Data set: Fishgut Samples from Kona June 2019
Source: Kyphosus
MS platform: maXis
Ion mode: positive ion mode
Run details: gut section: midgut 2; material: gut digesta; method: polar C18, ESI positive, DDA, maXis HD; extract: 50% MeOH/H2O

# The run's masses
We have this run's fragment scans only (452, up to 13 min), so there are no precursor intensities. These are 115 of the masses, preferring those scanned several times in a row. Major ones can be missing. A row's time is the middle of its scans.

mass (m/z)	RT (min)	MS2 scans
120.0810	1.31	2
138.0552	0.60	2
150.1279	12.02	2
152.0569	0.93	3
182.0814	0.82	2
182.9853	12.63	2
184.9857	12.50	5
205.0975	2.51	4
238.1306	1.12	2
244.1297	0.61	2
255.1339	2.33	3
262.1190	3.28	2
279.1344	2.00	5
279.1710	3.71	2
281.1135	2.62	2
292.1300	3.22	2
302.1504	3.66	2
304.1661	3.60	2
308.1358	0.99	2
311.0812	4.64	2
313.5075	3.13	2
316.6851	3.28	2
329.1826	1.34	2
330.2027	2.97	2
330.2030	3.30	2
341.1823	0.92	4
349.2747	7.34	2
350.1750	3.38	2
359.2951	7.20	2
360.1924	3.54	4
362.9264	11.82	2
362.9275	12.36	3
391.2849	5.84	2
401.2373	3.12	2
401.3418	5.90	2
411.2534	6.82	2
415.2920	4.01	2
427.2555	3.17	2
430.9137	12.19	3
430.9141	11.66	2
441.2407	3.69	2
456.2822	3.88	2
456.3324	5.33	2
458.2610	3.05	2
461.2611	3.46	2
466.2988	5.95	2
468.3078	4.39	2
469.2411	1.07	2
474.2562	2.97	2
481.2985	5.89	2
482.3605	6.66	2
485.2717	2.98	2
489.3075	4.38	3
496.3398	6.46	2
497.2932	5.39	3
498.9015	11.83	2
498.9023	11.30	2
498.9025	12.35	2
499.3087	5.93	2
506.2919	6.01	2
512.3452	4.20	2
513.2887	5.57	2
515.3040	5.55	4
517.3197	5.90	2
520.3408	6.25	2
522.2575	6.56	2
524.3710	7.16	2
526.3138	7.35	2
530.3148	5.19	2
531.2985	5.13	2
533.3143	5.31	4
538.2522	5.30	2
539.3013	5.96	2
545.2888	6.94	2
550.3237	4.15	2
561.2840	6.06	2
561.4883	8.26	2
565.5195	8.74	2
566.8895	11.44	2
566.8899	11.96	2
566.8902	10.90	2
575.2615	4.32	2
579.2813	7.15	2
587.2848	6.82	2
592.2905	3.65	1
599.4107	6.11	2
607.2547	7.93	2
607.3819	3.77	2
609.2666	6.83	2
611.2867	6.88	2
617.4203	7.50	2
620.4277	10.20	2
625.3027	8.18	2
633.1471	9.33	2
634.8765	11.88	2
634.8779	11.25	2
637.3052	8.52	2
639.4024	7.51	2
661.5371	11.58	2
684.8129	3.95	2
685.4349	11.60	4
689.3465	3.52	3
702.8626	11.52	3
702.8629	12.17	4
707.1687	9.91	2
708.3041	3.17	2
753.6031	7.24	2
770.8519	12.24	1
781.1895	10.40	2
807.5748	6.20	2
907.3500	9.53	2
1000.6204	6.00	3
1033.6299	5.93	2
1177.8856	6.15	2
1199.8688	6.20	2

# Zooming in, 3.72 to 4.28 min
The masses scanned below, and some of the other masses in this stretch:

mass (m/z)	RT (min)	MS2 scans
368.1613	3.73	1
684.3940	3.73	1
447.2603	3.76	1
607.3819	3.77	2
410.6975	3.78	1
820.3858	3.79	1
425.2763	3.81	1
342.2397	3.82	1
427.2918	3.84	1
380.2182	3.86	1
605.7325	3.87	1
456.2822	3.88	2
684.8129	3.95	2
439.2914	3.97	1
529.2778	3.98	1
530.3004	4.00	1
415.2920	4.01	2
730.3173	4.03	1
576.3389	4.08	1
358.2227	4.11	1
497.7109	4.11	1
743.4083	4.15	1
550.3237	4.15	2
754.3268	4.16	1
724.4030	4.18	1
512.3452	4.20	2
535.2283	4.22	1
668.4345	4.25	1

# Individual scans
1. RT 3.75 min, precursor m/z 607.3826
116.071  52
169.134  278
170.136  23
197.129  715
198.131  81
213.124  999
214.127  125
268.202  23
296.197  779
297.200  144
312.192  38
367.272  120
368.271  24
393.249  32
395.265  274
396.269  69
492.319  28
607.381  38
[M+H]+ of C30H50N6O7; a weak lead is CC(C)C(NC(=O)C1CCCN1)C(=O)NC(C(=O)NC(C(=O)N1CCCC1C(=O)N1CCCC1C(=O)O)C(C)C)C(C)C or something close to it. Confidence 0.65. Class: Polypeptides.
Fragment ions: m/z 607.381 C30H51N6O7+ (precursor); m/z 395.265 C20H35N4O4+; m/z 296.197 C15H26N3O3+; m/z 213.124 C10H17N2O3+; m/z 197.129 C10H17N2O2+; m/z 169.134 C9H17N2O+; m/z 116.071 C5H10NO2+

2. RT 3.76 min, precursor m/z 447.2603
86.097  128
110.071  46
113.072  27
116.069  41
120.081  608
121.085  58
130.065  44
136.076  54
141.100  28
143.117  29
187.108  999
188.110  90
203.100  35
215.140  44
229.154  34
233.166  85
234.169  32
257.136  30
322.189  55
Ion C23H35N4O5+, likely [M+H]+ of C23H34N4O5; structure open. Confidence 0.96. Class: Polypeptides.
Chance of each structure for C23H34N4O5 [M+H]+: CCC(C)C(NC(=O)C(N)Cc1ccccc1)C(=O)N1CCCC1C(=O)NC(C)C(=O)O (in silico): 7%; CC(C)CC(NC(=O)C(N)Cc1ccccc1)C(=O)N1CCCC1C(=O)NC(C)C(=O)O (in silico): 4%; something else: 89%
Fragment ions: m/z 233.166 C14H21N2O+; m/z 215.140 C10H19N2O3+; m/z 187.108 C8H15N2O3+; m/z 136.076 C8H10NO+; m/z 130.065 C9H8N+; m/z 120.081 C8H10N+; m/z 110.071 C5H8N3+; m/z 86.097 C5H12N+

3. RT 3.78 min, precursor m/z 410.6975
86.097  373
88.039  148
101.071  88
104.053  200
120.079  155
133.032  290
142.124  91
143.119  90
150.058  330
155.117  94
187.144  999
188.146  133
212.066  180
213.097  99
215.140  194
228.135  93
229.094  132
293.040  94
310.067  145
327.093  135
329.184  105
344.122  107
Small ions: 143.119 C7H15N2O+, 101.071 C4H9N2O+, 88.039 C3H6NO2+, 86.097 C5H12N+.

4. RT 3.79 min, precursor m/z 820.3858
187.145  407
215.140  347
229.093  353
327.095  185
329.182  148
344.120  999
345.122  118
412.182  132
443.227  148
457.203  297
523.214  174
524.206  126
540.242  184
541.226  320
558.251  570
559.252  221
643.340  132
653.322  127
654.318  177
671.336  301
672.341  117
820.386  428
No confident match or formula.

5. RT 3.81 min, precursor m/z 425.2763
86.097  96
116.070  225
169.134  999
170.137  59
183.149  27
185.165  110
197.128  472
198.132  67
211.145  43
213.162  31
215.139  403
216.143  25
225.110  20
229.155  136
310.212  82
Ion C21H37N4O5+, likely [M+H]+ of C21H36N4O5; structure open. Confidence 0.99.
Chance of each structure for C21H36N4O5 [M+H]+: CC(C)CC(NC(=O)C(NC(=O)C1CCCN1)C(C)C)C(=O)N1CCCC1C(=O)O (in silico): 7%; CCC(C)C(NC(=O)C(NC(=O)C1CCCN1)C(C)C)C(=O)N1CCCC1C(=O)O (in silico): 5%; something else: 88%
Fragment ions: m/z 310.212 C16H28N3O3+; m/z 229.155 C11H21N2O3+; m/z 215.139 C10H19N2O3+; m/z 211.145 C11H19N2O2+; m/z 197.128 C10H17N2O2+; m/z 185.165 C10H21N2O+; m/z 169.134 C9H17N2O+; m/z 116.070 C5H10NO2+; m/z 86.097 C5H12N+

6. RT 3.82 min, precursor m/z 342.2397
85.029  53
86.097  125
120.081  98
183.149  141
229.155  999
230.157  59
diprotin A, CCC(C)C(N)C(=O)N1CCCC1C(=O)NC(C(=O)O)C(C)CC or a close isomer (C17H31N3O4, [M+H]+). Confidence 0.97. Class: Carboxylic acids and derivatives.
Chance of each structure for C17H31N3O4 [M+H]+: diprotin A, CCC(C)C(N)C(=O)N1CCCC1C(=O)NC(C(=O)O)C(C)CC: 19%; Leu-Pro-Ile, CCC(C)C(NC(=O)C1CCCN1C(=O)C(N)CC(C)C)C(=O)O: 7%; Ile-Pro-Leu, CCC(C)C(N)C(=O)N1CCCC1C(=O)NC(CC(C)C)C(=O)O: 6%; Leu-Pro-Leu, CC(C)CC(N)C(=O)N1CCCC1C(=O)NC(CC(C)C)C(=O)O: 5%; something else: 63%
Fragment ions: m/z 229.155 C11H21N2O3+; m/z 183.149 C10H19N2O+; m/z 120.081 C8H10N+; m/z 86.097 C5H12N+; m/z 85.029 C4H5O2+

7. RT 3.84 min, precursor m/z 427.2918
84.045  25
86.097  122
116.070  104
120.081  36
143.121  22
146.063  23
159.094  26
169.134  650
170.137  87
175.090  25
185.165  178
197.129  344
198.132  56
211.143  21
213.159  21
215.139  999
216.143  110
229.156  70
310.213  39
Ion C21H39N4O5+, likely [M+H]+ of C21H38N4O5; structure open. Confidence 0.95. Class: Polypeptides.
Chance of each structure for C21H38N4O5 [M+H]+: CC(C)CC(NC(=O)C(N)C(C)C)C(=O)N1CCCC1C(=O)NC(C(=O)O)C(C)C: 6%; CCC(C)C(NC(=O)C(N)C(C)C)C(=O)N1CCCC1C(=O)NC(C(=O)O)C(C)C (in silico): 5%; CC(C)CC(N)C(=O)NC(C(=O)N1CCCC1C(=O)NC(C(=O)O)C(C)C)C(C)C (in silico): 3%; something else: 86%
Fragment ions: m/z 215.139 C10H19N2O3+; m/z 197.129 C10H17N2O2+; m/z 185.165 C10H21N2O+; m/z 169.134 C9H17N2O+; m/z 116.070 C5H10NO2+; m/z 86.097 C5H12N+

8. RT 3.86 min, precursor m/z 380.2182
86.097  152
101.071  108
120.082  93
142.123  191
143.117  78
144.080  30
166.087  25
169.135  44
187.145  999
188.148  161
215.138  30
Ion C19H30N3O5+, likely [M+H]+ of C19H29N3O5; structure open. Confidence 0.98. Class: Polypeptides.
Chance of each structure for C19H29N3O5 [M+H]+: Thr-Ile-Phe, CCC(C)C(NC(=O)C(N)C(C)O)C(=O)NC(Cc1ccccc1)C(=O)O: 44%; Thr-Leu-Phe, CC(C)CC(NC(=O)C(N)C(C)O)C(=O)NC(Cc1ccccc1)C(=O)O: 7%; something else: 49%
Fragment ions: m/z 187.145 C9H19N2O2+; m/z 169.135 C9H17N2O+; m/z 142.123 C8H16NO+; m/z 120.082 C8H10N+; m/z 101.071 C4H9N2O+; m/z 86.097 C5H12N+

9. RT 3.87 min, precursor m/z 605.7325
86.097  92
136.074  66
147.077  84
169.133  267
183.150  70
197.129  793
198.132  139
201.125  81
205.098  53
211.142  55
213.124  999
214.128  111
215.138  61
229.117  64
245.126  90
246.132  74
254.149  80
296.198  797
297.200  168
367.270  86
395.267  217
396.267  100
Small ions: 147.077 C5H11N2O3+, 86.097 C5H12N+.

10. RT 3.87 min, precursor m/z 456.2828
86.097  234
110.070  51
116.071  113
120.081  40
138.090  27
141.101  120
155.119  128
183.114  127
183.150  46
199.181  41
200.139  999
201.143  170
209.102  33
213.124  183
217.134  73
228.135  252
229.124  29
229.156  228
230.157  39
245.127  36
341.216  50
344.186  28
Ion C21H38N5O6+, likely [M+H]+ of C21H37N5O6; structure open. Confidence 0.96.
Chance of each structure for C21H37N5O6 [M+H]+: CC(C)CC(NC(=O)C(N)CC(N)=O)C(=O)NC(CC(C)C)C(=O)N1CCCC1C(=O)O (in silico): 5%; CCC(C)C(NC(=O)C(N)CC(N)=O)C(=O)NC(CC(C)C)C(=O)N1CCCC1C(=O)O (in silico): 4%; CCC(C)C(NC(=O)C(CC(C)C)NC(=O)C(N)CC(N)=O)C(=O)N1CCCC1C(=O)O (in silico): 3%; something else: 88%
Fragment ions: m/z 228.135 C10H18N3O3+; m/z 217.134 C13H17N2O+; m/z 213.124 C10H17N2O3+; m/z 200.139 C9H18N3O2+; m/z 199.181 C11H23N2O+; m/z 183.150 C10H19N2O+; m/z 183.114 C9H15N2O2+; m/z 155.119 C8H15N2O+; m/z 120.081 C8H10N+; m/z 116.071 C5H10NO2+; m/z 86.097 C5H12N+

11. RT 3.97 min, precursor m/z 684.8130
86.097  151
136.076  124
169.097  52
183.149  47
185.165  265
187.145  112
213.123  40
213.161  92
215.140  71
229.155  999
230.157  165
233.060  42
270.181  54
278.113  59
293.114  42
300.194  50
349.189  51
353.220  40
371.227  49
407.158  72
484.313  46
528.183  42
Small ions: 136.076 C8H10NO+, 86.097 C5H12N+.

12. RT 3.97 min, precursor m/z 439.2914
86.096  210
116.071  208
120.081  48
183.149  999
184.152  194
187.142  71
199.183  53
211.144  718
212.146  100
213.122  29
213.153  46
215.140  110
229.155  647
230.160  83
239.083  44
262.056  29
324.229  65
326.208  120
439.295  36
Ion C22H39N4O5+, likely [M+H]+ of C22H38N4O5; structure open. Confidence 0.99. Class: Polypeptides.
Chance of each structure for C22H38N4O5 [M+H]+: CCC(C)C(N)C(=O)N1CCCC1C(=O)NC(CC(C)C)C(=O)N1CCCC1C(=O)O (in silico): 7%; CC(C)CC(N)C(=O)N1CCCC1C(=O)NC(CC(C)C)C(=O)N1CCCC1C(=O)O (in silico): 6%; CCC(C)C(NC(=O)C1CCCN1C(=O)C(N)CC(C)C)C(=O)N1CCCC1C(=O)O (in silico): 4%; something else: 83%
Fragment ions: m/z 439.295 C22H39N4O5+ (precursor); m/z 326.208 C16H28N3O4+; m/z 324.229 C17H30N3O3+; m/z 229.155 C11H21N2O3+; m/z 215.140 C10H19N2O3+; m/z 211.144 C11H19N2O2+; m/z 183.149 C10H19N2O+; m/z 120.081 C8H10N+; m/z 116.071 C5H10NO2+; m/z 86.096 C5H12N+

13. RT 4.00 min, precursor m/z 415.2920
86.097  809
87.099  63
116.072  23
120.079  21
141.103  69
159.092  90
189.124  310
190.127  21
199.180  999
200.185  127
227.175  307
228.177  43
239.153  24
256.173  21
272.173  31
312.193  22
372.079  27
Ion C20H39N4O5+, likely [M+H]+ of C20H38N4O5; structure open. Confidence 0.98. Class: Polypeptides.
Fragment ions: m/z 227.175 C12H23N2O2+; m/z 199.180 C11H23N2O+; m/z 189.124 C8H17N2O3+; m/z 159.092 C10H11N2+; m/z 141.103 C7H13N2O+; m/z 86.097 C5H12N+

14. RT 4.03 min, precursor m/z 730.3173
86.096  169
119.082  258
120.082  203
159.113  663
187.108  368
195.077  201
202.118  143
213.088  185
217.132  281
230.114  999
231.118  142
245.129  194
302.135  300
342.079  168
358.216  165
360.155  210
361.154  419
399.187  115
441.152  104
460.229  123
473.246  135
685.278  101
Small ions: 159.113 C7H15N2O2+, 119.082 C4H11N2O2+, 86.096 C5H12N+.

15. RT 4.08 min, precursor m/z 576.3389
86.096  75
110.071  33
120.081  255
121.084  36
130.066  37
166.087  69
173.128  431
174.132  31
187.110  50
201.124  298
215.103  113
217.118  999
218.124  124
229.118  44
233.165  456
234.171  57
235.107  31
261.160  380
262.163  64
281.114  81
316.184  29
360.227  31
Ion C29H46N5O7+, likely [M+H]+ of C29H45N5O7; structure open. Confidence 0.95. Class: Polypeptides.
Chance of each structure for C29H45N5O7 [M+H]+: CCC(C)C(NC(=O)C(N)Cc1ccccc1)C(=O)NC(C(=O)N1CCCC1C(=O)NC(C(=O)O)C(C)O)C(C)C (in silico): 9%; CC(C)CC(NC(=O)C(N)Cc1ccccc1)C(=O)NC(C(=O)N1CCCC1C(=O)NC(C(=O)O)C(C)O)C(C)C (in silico): 3%; something else: 88%
Fragment ions: m/z 281.114 C13H17N2O5+; m/z 261.160 C15H21N2O2+; m/z 233.165 C14H21N2O+; m/z 229.118 C10H17N2O4+; m/z 217.118 C9H17N2O4+; m/z 215.103 C9H15N2O4+; m/z 201.124 C9H17N2O3+; m/z 173.128 C8H17N2O2+; m/z 166.087 C9H12NO2+; m/z 120.081 C8H10N+; m/z 86.096 C5H12N+

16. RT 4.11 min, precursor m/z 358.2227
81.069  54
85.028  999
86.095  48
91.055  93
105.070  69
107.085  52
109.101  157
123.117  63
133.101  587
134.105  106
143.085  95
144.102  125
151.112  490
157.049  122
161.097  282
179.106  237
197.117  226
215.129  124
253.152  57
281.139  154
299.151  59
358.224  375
CAR 11:2;O2, C18H31NO6, [M+H]+; acylcarnitine by its class-specific fragments.
Fragment ions: m/z 358.224 C18H32NO6+ (precursor); m/z 281.139 C15H21O5+; m/z 215.129 C11H19O4+; m/z 197.117 C11H17O3+; m/z 179.106 C11H15O2+; m/z 157.049 C7H9O4+; m/z 151.112 C10H15O+; m/z 144.102 C7H14NO2+; m/z 143.085 C11H11+; m/z 133.101 C10H13+; m/z 123.117 C9H15+; m/z 109.101 C8H13+; m/z 107.085 C8H11+; m/z 105.070 C8H9+; m/z 91.055 C7H7+; m/z 85.028 C4H5O2+; m/z 81.069 C6H9+

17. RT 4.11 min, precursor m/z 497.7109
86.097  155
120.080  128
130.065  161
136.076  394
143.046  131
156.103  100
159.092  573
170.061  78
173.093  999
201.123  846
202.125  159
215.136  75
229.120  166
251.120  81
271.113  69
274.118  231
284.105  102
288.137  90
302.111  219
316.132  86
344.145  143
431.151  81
Small ions: 159.092 C10H11N2+, 156.103 C8H14NO2+, 136.076 C8H10NO+, 130.065 C9H8N+.

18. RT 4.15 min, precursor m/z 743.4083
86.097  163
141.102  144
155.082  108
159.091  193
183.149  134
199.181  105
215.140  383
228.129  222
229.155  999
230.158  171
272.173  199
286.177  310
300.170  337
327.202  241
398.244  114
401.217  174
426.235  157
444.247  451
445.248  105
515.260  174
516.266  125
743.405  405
Small ions: 159.091 C10H11N2+, 155.082 C7H11N2O2+.

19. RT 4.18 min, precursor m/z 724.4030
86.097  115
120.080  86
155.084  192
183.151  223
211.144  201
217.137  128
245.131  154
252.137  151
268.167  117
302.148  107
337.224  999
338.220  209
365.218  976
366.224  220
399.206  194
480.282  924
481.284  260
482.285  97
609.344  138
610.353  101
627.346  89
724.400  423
Ion C37H54N7O8+, likely [M+H]+ of C37H53N7O8; structure open. Confidence 0.98. Class: Polypeptides.
Chance of each structure for C37H53N7O8 [M+H]+: CCC(C)C(NC(=O)C1CCCN1C(=O)CNC(=O)C1CCCN1C(=O)C(Cc1ccccc1)NC(=O)C1CCCN1)C(=O)N1CCCC1C(=O)O (in silico): 15%; CC(C)CC(NC(=O)C1CCCN1C(=O)CNC(=O)C1CCCN1C(=O)C(Cc1ccccc1)NC(=O)C1CCCN1)C(=O)N1CCCC1C(=O)O (in silico): 3%; something else: 82%
Fragment ions: m/z 724.400 C37H54N7O8+ (precursor); m/z 610.353 C35H44N7O3+; m/z 480.282 C23H38N5O6+; m/z 399.206 C26H27N2O2+; m/z 211.144 C11H19N2O2+; m/z 120.080 C8H10N+; m/z 86.097 C5H12N+

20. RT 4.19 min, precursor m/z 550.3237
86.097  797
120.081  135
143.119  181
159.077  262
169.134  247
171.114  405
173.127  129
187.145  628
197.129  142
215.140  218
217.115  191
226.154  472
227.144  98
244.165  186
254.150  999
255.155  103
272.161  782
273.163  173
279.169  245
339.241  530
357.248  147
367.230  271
Ion C27H44N5O7+, likely [M+H]+ of C27H43N5O7; structure open. Confidence 0.96. Class: Polypeptides.
Fragment ions: m/z 272.161 C12H22N3O4+; m/z 254.150 C12H20N3O3+; m/z 227.144 C16H19O+; m/z 197.129 C10H17N2O2+; m/z 187.145 C9H19N2O2+; m/z 169.134 C9H17N2O+; m/z 159.077 C6H11N2O3+; m/z 143.119 C7H15N2O+; m/z 120.081 C8H10N+; m/z 86.097 C5H12N+

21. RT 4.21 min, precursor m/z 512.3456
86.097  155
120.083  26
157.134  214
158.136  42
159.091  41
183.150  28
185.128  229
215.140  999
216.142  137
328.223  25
Ion formula probably C25H46N5O6+. Confidence 0.76. Class: Polypeptides.
Fragment ions: m/z 215.140 C10H19N2O3+; m/z 185.128 C9H17N2O2+; m/z 157.134 C8H17N2O+; m/z 86.097 C5H12N+

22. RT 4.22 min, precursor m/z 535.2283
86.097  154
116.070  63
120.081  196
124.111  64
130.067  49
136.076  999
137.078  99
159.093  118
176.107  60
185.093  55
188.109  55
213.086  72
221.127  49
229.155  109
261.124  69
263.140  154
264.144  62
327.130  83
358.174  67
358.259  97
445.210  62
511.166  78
Small ions: 136.076 C8H10NO+, 120.081 C8H10N+, 116.070 C5H10NO2+, 86.097 C5H12N+.

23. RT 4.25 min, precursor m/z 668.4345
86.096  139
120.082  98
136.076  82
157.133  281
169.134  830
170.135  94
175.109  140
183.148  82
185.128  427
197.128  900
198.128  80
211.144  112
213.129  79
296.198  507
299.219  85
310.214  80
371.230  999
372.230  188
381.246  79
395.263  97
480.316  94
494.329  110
Ion C32H58N7O8+, likely [M+H]+ of C32H57N7O8; structure open. Confidence 0.97. Class: Polypeptides.
Fragment ions: m/z 494.329 C20H44N7O7+; m/z 381.246 C14H33N6O6+; m/z 372.230 C23H32O4+•; m/z 299.219 C13H27N6O2+; m/z 296.198 C15H26N3O3+; m/z 211.144 C11H19N2O2+; m/z 198.128 C14H16N+; m/z 197.128 C10H17N2O2+; m/z 185.128 C9H17N2O2+; m/z 169.134 C9H17N2O+; m/z 157.133 C8H17N2O+; m/z 136.076 C8H10NO+; m/z 86.096 C5H12N+

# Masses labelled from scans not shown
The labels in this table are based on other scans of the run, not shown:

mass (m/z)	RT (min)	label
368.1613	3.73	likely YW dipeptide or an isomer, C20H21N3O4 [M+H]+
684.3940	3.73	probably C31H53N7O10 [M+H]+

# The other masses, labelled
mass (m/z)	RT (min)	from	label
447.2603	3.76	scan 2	probably C23H34N4O5 [M+H]+
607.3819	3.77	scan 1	tentatively CC(C)C(NC(=O)C1CCCN1)C(=O)NC(C(=O)NC(C(=O)N1CCCC1C(=O)N1CCCC1C(=O)O)C(C)C)C(C)C or an isomer, C30H50N6O7 [M+H]+
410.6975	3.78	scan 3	no label
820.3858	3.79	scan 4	no label
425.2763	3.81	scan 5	probably C21H36N4O5 [M+H]+
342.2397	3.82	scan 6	diprotin A or an isomer, C17H31N3O4 [M+H]+
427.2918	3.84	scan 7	probably C21H38N4O5 [M+H]+
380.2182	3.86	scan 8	probably C19H29N3O5 [M+H]+
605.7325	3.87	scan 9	no label
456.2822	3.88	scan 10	probably C21H37N5O6 [M+H]+
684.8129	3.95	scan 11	no label
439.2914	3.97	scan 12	probably C22H38N4O5 [M+H]+
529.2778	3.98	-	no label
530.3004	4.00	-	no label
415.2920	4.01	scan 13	probably C20H38N4O5 [M+H]+
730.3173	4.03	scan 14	no label
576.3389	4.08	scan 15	probably C29H45N5O7 [M+H]+
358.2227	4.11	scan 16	CAR 11:2;O2, C18H31NO6 [M+H]+
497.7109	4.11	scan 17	no label
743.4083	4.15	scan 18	no label
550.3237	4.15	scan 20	probably C27H43N5O7 [M+H]+
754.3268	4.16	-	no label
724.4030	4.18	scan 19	probably C37H53N7O8 [M+H]+
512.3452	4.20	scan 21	tentatively C25H46N5O6+
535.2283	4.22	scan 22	no label
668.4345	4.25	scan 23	probably C32H57N7O8 [M+H]+